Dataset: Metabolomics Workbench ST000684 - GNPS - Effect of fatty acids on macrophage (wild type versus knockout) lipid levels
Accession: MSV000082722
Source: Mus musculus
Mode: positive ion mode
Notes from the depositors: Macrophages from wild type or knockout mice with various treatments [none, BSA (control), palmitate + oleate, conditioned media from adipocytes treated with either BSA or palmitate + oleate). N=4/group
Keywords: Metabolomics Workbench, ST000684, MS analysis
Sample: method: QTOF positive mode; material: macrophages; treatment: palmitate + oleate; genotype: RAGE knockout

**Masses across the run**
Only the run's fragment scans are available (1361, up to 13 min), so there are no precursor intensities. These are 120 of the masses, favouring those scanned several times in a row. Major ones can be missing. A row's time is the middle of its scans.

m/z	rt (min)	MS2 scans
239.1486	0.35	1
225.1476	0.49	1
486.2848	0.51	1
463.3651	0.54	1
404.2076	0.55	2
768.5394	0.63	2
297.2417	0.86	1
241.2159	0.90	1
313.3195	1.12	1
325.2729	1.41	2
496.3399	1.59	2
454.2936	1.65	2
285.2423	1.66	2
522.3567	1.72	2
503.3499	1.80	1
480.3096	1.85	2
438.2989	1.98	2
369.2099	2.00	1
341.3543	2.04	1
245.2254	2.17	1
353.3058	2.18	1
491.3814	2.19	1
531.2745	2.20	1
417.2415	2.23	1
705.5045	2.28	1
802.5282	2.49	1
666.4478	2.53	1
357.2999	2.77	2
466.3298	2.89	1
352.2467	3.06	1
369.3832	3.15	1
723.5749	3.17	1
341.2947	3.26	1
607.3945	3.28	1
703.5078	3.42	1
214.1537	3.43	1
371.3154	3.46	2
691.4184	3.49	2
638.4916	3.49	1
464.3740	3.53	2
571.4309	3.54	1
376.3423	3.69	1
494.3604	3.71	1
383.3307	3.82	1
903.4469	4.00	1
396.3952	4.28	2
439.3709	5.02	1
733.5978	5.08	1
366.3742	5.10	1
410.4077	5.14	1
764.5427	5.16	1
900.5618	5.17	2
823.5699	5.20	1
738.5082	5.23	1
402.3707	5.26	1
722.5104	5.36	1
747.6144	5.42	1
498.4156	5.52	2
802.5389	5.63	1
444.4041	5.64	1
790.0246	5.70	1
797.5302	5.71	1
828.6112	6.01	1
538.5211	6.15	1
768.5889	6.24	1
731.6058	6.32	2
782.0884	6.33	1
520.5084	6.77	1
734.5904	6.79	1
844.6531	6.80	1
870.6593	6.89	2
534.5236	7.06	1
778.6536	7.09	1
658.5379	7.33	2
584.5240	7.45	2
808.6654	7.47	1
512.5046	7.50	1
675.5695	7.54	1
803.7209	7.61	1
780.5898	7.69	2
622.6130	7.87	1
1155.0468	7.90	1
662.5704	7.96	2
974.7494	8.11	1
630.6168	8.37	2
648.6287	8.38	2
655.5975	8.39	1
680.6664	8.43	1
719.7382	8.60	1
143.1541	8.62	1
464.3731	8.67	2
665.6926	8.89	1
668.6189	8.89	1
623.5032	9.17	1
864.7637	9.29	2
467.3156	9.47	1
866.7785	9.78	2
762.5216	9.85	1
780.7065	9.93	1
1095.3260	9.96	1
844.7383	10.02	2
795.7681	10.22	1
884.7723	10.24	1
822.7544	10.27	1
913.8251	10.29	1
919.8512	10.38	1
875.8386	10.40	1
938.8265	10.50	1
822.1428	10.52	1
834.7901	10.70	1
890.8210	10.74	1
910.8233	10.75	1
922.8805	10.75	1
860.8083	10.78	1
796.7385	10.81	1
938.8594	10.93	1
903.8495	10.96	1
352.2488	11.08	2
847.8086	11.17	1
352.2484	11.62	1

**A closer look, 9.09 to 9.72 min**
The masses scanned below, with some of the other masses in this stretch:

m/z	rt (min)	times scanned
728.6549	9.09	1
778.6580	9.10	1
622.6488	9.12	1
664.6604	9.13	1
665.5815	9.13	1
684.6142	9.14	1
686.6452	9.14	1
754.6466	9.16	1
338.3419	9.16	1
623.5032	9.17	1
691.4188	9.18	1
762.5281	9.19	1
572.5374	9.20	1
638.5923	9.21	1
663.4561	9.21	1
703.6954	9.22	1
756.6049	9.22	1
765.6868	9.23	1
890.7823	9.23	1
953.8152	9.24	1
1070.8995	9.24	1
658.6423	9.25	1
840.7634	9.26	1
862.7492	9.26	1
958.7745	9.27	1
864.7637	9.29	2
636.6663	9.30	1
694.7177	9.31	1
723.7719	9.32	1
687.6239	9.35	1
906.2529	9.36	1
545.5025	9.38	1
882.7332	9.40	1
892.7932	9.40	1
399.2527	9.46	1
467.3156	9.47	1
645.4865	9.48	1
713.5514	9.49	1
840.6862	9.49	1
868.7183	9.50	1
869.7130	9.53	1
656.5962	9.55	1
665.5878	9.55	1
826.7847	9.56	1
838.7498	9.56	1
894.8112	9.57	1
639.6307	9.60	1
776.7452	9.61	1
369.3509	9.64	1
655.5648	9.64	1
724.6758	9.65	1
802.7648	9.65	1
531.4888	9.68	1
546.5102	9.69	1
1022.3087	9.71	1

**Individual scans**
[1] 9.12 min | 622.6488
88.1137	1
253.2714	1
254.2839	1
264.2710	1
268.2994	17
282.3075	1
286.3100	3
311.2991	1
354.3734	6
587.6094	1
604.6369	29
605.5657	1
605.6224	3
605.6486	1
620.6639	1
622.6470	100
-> Ion C41H84NO2+, likely [M+H]+ of C41H83NO2; structure open. Confidence 0.97. Likely class: Fatty Acyls.
Peak assignments: 268.2994: C18H38N+ | 286.3100: C18H40NO+ | 354.3734: C23H48NO+ | 604.6369: C41H82NO+ (loss of H2O) | 605.6224: C41H81O2+ (loss of NH3) | 622.6470: C41H84NO2+ (precursor)
Candidates for C41H83NO2 [M+H]+, with the chance of each: CCCCCCCCCCCCCCCCCCCCCCC(=O)NC(C)C(O)CCCCCCCCCCCCCCC (in silico), p=0.19 | none of these, p=0.81

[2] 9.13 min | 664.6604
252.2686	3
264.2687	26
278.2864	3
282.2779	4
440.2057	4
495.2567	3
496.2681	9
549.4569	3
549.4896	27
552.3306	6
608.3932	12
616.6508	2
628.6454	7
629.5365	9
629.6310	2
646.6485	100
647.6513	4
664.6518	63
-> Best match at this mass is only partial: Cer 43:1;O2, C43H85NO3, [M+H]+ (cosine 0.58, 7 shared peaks). Formula candidates: C43H86NO3+, score 0.86. Top candidate: [M+H]+ of C43H85NO3. Assuming C43H86NO3+: assigned product ions: 646.6485 C43H84NO2+, 282.2779 C18H36NO+, 264.2687 C18H34N+. Precursor loses H2O to 646.6485.

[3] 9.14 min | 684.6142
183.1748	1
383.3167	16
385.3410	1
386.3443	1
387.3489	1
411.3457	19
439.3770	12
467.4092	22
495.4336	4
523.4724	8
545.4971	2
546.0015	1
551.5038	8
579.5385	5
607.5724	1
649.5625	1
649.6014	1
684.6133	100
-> Composition C41H82NO6+; not identified further. Confidence 1.00. Likely class: Glycerolipids.
Peak assignments: 183.1748: C12H23O+ | 383.3167: C23H43O4+ | 411.3457: C25H47O4+ | 439.3770: C27H51O4+ | 467.4092: C29H55O4+ | 523.4724: C33H63O4+ (loss of C8H19NO2) | 551.5038: C35H67O4+ (loss of C6H15NO2) | 684.6133: C41H82NO6+ (precursor)

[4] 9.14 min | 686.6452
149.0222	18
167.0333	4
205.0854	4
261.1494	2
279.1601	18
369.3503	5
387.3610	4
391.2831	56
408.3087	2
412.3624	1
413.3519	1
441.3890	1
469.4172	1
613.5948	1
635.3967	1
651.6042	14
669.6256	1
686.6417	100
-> Ion formula probably C43H85NNaO3+. Another ion of the same compound would help confirm this.

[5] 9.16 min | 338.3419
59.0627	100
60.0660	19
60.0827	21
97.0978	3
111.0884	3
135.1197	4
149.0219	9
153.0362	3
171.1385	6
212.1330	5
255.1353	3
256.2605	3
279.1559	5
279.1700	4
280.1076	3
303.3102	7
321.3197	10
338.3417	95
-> Composition C22H44NO+; not identified further. This scan alone may not settle the call.

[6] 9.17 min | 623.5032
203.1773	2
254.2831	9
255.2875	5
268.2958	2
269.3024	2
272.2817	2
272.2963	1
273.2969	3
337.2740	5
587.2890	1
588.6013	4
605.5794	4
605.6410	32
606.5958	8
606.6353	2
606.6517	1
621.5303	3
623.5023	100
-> Reads as inorganic or metal-containing ion. Confidence 0.80.

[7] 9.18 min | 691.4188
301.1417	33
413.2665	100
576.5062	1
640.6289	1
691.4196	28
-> Ion formula probably C40H60NaO8+. Confidence 0.59.

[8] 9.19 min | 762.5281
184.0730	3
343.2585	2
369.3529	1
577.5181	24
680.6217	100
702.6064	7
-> Ion formula probably C40H77NO10P+. Some main peaks are unassigned, so the spectrum may be mixed.

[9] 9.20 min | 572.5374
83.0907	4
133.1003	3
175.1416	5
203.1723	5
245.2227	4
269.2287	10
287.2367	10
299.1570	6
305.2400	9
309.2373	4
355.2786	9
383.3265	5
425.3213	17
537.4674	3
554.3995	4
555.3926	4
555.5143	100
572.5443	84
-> Formula candidates: C38H70NO2+, score 0.34.

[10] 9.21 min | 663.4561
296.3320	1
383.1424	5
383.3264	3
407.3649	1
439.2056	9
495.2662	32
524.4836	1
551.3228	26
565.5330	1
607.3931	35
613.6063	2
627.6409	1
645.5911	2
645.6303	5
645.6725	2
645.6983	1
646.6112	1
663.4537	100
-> Tentatively Tris(2,4-di-tert-butylphenyl)phosphate, CC(C)(C)c1ccc(OP(=O)(Oc2ccc(C(C)(C)C)cc2C(C)(C)C)Oc2ccc(C(C)(C)C)cc2C(C)(C)C)c(C(C)(C)C)c1 (C42H63O4P, [M+H]+). This scan alone may not settle the call. Confidence 0.66.
Peak assignments: 383.1424: C22H24O4P+ | 439.2056: C26H32O4P+ | 495.2662: C30H40O4P+ (loss of C12H24) | 607.3931: C38H56O4P+ (loss of C4H8) | 663.4537: C42H64O4P+ (precursor)
Candidates for C42H63O4P [M+H]+, with the chance of each: Tris(2,4-di-tert-butylphenyl)phosphate, CC(C)(C)c1ccc(OP(=O)(Oc2ccc(C(C)(C)C)cc2C(C)(C)C)Oc2ccc(C(C)(C)C)cc2C(C)(C)C)c(C(C)(C)C)c1, p=0.66 | none of these, p=0.34

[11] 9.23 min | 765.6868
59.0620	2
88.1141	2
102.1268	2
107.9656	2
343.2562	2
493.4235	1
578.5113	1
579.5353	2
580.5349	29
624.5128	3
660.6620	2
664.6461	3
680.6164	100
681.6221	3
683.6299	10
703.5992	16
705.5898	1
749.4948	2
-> Ion formula probably C50H89N2O3+. Another ion of the same compound would help confirm this. Confidence 0.58.
Peak assignments: 580.5349: C39H68N2O+• | 680.6164: C49H78N+ | 683.6299: C46H83O3+ (loss of C4H6N2)

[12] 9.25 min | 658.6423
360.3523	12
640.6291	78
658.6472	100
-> Composition C42H85NNaO2+; not identified further. Another ion of the same compound would help confirm this.

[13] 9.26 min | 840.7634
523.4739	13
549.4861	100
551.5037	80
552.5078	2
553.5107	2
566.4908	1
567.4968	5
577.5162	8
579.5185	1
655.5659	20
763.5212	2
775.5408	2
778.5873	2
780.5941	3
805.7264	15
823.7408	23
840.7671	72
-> Precursor loses NH3 to 823.7408, H2O + NH3 to 805.7264.

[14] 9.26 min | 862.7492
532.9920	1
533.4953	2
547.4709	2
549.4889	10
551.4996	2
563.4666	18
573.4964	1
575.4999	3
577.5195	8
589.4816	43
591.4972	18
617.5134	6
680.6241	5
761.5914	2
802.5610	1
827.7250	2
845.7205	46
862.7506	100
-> Ion C53H100NO7+, likely [M+NH4]+ of C53H96O7; structure open. Confidence 0.97. Likely class: Glycerolipids.
Peak assignments: 533.4953: C35H65O3+ | 547.4709: C35H63O4+ | 549.4889: C35H65O4+ | 551.4996: C35H67O4+ | 563.4666: C35H63O5+ | 575.4999: C37H67O4+ | 577.5195: C37H69O4+ | 589.4816: C37H65O5+ | 591.4972: C37H67O5+ | 617.5134: C39H69O5+ | 845.7205: C53H97O7+ (loss of NH3) | 862.7506: C53H100NO7+ (precursor)

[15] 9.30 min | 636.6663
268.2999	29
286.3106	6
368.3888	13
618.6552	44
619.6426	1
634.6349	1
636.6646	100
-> Composition C42H86NO2+; not identified further. Confidence 1.00.
Peak assignments: 268.2999: C18H38N+ | 286.3106: C18H40NO+ | 368.3888: C24H50NO+ | 618.6552: C42H84NO+ (loss of H2O) | 636.6646: C42H86NO2+ (precursor)

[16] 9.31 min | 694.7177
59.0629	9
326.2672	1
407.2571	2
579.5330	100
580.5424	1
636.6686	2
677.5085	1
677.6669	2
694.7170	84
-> Reads as inorganic or metal-containing ion. Confidence 0.80.

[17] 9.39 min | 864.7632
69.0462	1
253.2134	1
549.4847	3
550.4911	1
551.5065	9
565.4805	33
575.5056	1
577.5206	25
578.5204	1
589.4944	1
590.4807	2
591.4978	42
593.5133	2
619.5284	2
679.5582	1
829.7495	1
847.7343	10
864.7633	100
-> Ion formula probably C53H102NO7+.
Peak assignments: 549.4847: C35H65O4+ | 551.5065: C35H67O4+ | 565.4805: C35H65O5+ | 577.5206: C37H69O4+ | 591.4978: C37H67O5+ | 593.5133: C37H69O5+ | 619.5284: C39H71O5+ | 847.7343: C53H99O7+ (loss of NH3) | 864.7633: C53H102NO7+ (precursor)

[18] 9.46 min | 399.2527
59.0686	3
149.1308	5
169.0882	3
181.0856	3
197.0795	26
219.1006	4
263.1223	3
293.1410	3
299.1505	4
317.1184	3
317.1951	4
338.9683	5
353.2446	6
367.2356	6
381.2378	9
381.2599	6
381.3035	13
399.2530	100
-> Ion formula probably C25H35O4+.

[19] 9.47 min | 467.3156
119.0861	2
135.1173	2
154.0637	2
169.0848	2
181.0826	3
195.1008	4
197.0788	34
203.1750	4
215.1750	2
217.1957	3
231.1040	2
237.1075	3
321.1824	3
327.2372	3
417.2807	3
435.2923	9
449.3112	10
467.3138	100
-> Small ions: 135.1173 C10H15+, 119.0861 C9H11+.

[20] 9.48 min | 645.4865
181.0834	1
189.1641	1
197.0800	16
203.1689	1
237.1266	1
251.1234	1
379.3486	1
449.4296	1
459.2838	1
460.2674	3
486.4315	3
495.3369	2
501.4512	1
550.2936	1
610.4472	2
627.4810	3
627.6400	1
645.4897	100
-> Ion formula probably C36H70O7P+. Confidence 0.54.
Peak assignments: 189.1641: C14H21+ | 197.0800: C10H13O4+ | 459.2838: C24H44O6P+ (loss of C12H26O) | 645.4897: C36H70O7P+ (precursor)

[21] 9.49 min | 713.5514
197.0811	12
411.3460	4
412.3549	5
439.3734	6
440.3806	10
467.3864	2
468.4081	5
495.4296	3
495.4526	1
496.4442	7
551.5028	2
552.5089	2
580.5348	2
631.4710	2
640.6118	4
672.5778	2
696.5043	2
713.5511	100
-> No annotation.

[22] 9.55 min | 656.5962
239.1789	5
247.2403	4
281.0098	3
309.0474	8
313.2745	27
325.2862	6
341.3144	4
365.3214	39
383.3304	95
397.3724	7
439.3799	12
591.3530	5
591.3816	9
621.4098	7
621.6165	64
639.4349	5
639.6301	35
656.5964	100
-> Ion C43H78NO3+, likely [M+NH4]+ of C43H74O3; structure open.

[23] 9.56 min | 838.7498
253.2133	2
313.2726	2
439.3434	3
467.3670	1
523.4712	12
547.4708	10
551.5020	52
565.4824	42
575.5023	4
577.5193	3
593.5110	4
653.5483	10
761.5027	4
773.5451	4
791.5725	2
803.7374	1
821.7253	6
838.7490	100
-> Ion formula probably C51H100NO7+.
Peak assignments: 439.3434: C26H47O5+ | 523.4712: C33H63O4+ | 551.5020: C35H67O4+ | 565.4824: C35H65O5+ | 577.5193: C37H69O4+ | 593.5110: C37H69O5+ | 821.7253: C51H97O7+ (loss of NH3) | 838.7490: C51H100NO7+ (precursor)

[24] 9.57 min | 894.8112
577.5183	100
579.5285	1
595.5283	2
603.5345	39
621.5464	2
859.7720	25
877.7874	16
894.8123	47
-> Ion formula probably C55H108NO7+.
Peak assignments: 577.5183: C37H69O4+ | 859.7720: C55H103O6+ (loss of H2O + NH3) | 877.7874: C55H105O7+ (loss of NH3) | 894.8123: C55H108NO7+ (precursor)

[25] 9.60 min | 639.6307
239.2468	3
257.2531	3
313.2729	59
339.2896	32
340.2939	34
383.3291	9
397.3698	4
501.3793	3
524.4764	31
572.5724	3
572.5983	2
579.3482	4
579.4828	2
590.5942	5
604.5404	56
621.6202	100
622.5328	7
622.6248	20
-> Composition C41H83O4+; not identified further. Confidence 0.95. Likely class: Glycerolipids.
Peak assignments: 313.2729: C19H37O3+ | 339.2896: C21H39O3+ | 621.6202: C41H81O3+ (loss of H2O)

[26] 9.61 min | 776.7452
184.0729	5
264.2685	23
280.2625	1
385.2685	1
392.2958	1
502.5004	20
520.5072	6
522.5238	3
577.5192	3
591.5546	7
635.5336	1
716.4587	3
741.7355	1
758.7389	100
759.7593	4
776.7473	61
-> Tentatively CCCCCCCCCCCCCC=CC(O)C(COC(=O)CCCCCCCCCCCCCCC)NC(=O)CCCCCCCCCCCCCCC or a related isomer (C50H97NO4, [M+H]+). Confidence 0.69. Likely class: Fatty Acyls.
Peak assignments: 264.2685: C18H34N+ | 502.5004: C34H64NO+ | 520.5072: C34H66NO2+ | 758.7389: C50H96NO3+ (loss of H2O) | 776.7473: C50H98NO4+ (precursor)

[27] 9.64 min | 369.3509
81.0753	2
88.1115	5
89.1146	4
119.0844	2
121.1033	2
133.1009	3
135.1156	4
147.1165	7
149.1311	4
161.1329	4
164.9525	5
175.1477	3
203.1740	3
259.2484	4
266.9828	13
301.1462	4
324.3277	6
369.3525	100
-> Composition C27H45+; not identified further.

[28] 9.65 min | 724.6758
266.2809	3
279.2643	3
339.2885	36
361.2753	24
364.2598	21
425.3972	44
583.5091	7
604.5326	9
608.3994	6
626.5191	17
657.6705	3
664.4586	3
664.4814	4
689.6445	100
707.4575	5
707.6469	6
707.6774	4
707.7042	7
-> Ion C45H90NO5+, likely [M+NH4]+ of C45H86O5; structure open. Confidence 0.94.
Peak assignments: 339.2885: C21H39O3+ | 361.2753: C23H37O3+ | 425.3972: C27H53O3+ | 689.6445: C45H85O4+ (loss of H2O + NH3)

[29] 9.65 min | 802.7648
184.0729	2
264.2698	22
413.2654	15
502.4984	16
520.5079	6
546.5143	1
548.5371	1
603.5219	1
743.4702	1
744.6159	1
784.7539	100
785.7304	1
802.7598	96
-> Tentatively CCCCCCCCC=CCCCCCCCC(=O)OCC(NC(=O)CCCCCCCCCCCCCCC)C(O)C=CCCCCCCCCCCCCC or a related isomer (C52H99NO4, [M+H]+). Confidence 0.50.
Peak assignments: 264.2698: C18H34N+ | 502.4984: C34H64NO+ | 520.5079: C34H66NO2+ | 784.7539: C52H98NO3+ (loss of H2O) | 802.7598: C52H100NO4+ (precursor)

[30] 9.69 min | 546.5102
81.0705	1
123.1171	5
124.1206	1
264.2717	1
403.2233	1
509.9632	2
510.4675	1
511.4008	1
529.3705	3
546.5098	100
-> Small ions: 123.1171 C9H15+, 81.0705 C6H9+.

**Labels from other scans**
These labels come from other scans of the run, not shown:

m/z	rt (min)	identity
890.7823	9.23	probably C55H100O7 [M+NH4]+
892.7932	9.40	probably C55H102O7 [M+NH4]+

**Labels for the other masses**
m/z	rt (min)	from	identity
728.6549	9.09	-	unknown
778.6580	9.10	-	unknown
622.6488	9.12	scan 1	probably C41H83NO2 [M+H]+
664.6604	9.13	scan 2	unknown
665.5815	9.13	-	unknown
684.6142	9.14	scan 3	C41H82NO6+
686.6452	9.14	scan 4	tentatively C43H85NNaO3+
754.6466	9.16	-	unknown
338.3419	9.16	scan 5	probably C22H44NO+
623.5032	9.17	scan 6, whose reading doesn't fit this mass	unknown
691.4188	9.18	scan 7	tentatively C40H60NaO8+
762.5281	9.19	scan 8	tentatively C40H77NO10P+ (the spectrum may be mixed)
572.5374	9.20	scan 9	unknown
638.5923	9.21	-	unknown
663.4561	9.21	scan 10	tentatively Tris(2,4-di-tert-butylphenyl)phosphate, C42H63O4P [M+H]+, usually a lab contaminant
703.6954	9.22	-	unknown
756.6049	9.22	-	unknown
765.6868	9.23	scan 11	tentatively C50H89N2O3+
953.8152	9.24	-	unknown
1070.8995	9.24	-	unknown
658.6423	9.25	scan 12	probably C42H85NNaO2+
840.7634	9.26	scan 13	unknown
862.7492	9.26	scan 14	probably C53H96O7 [M+NH4]+
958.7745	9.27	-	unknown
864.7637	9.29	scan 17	tentatively C53H102NO7+
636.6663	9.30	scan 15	C42H86NO2+
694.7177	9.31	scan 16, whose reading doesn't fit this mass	unknown
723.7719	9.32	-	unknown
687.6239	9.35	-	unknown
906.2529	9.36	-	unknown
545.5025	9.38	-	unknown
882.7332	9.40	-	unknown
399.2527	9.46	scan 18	tentatively C25H35O4+
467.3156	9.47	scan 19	unknown
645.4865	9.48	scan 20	tentatively C36H70O7P+
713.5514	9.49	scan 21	unknown
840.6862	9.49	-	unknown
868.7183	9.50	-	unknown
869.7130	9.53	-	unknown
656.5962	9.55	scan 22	probably C43H74O3 [M+NH4]+
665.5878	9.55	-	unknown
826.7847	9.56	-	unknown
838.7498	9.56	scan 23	tentatively C51H100NO7+
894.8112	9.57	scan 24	tentatively C55H108NO7+
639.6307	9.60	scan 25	C41H83O4+
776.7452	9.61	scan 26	tentatively CCCCCCCCCCCCCC=CC(O)C(COC(=O)CCCCCCCCCCCCCCC)NC(=O)CCCCCCCCCCCCCCC or an isomer, C50H97NO4 [M+H]+
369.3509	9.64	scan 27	probably C27H45+
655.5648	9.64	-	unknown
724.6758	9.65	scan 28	probably C45H86O5 [M+NH4]+
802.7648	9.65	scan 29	tentatively CCCCCCCCC=CCCCCCCCC(=O)OCC(NC(=O)CCCCCCCCCCCCCCC)C(O)C=CCCCCCCCCCCCCC or an isomer, C52H99NO4 [M+H]+
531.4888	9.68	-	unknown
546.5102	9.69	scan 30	unknown
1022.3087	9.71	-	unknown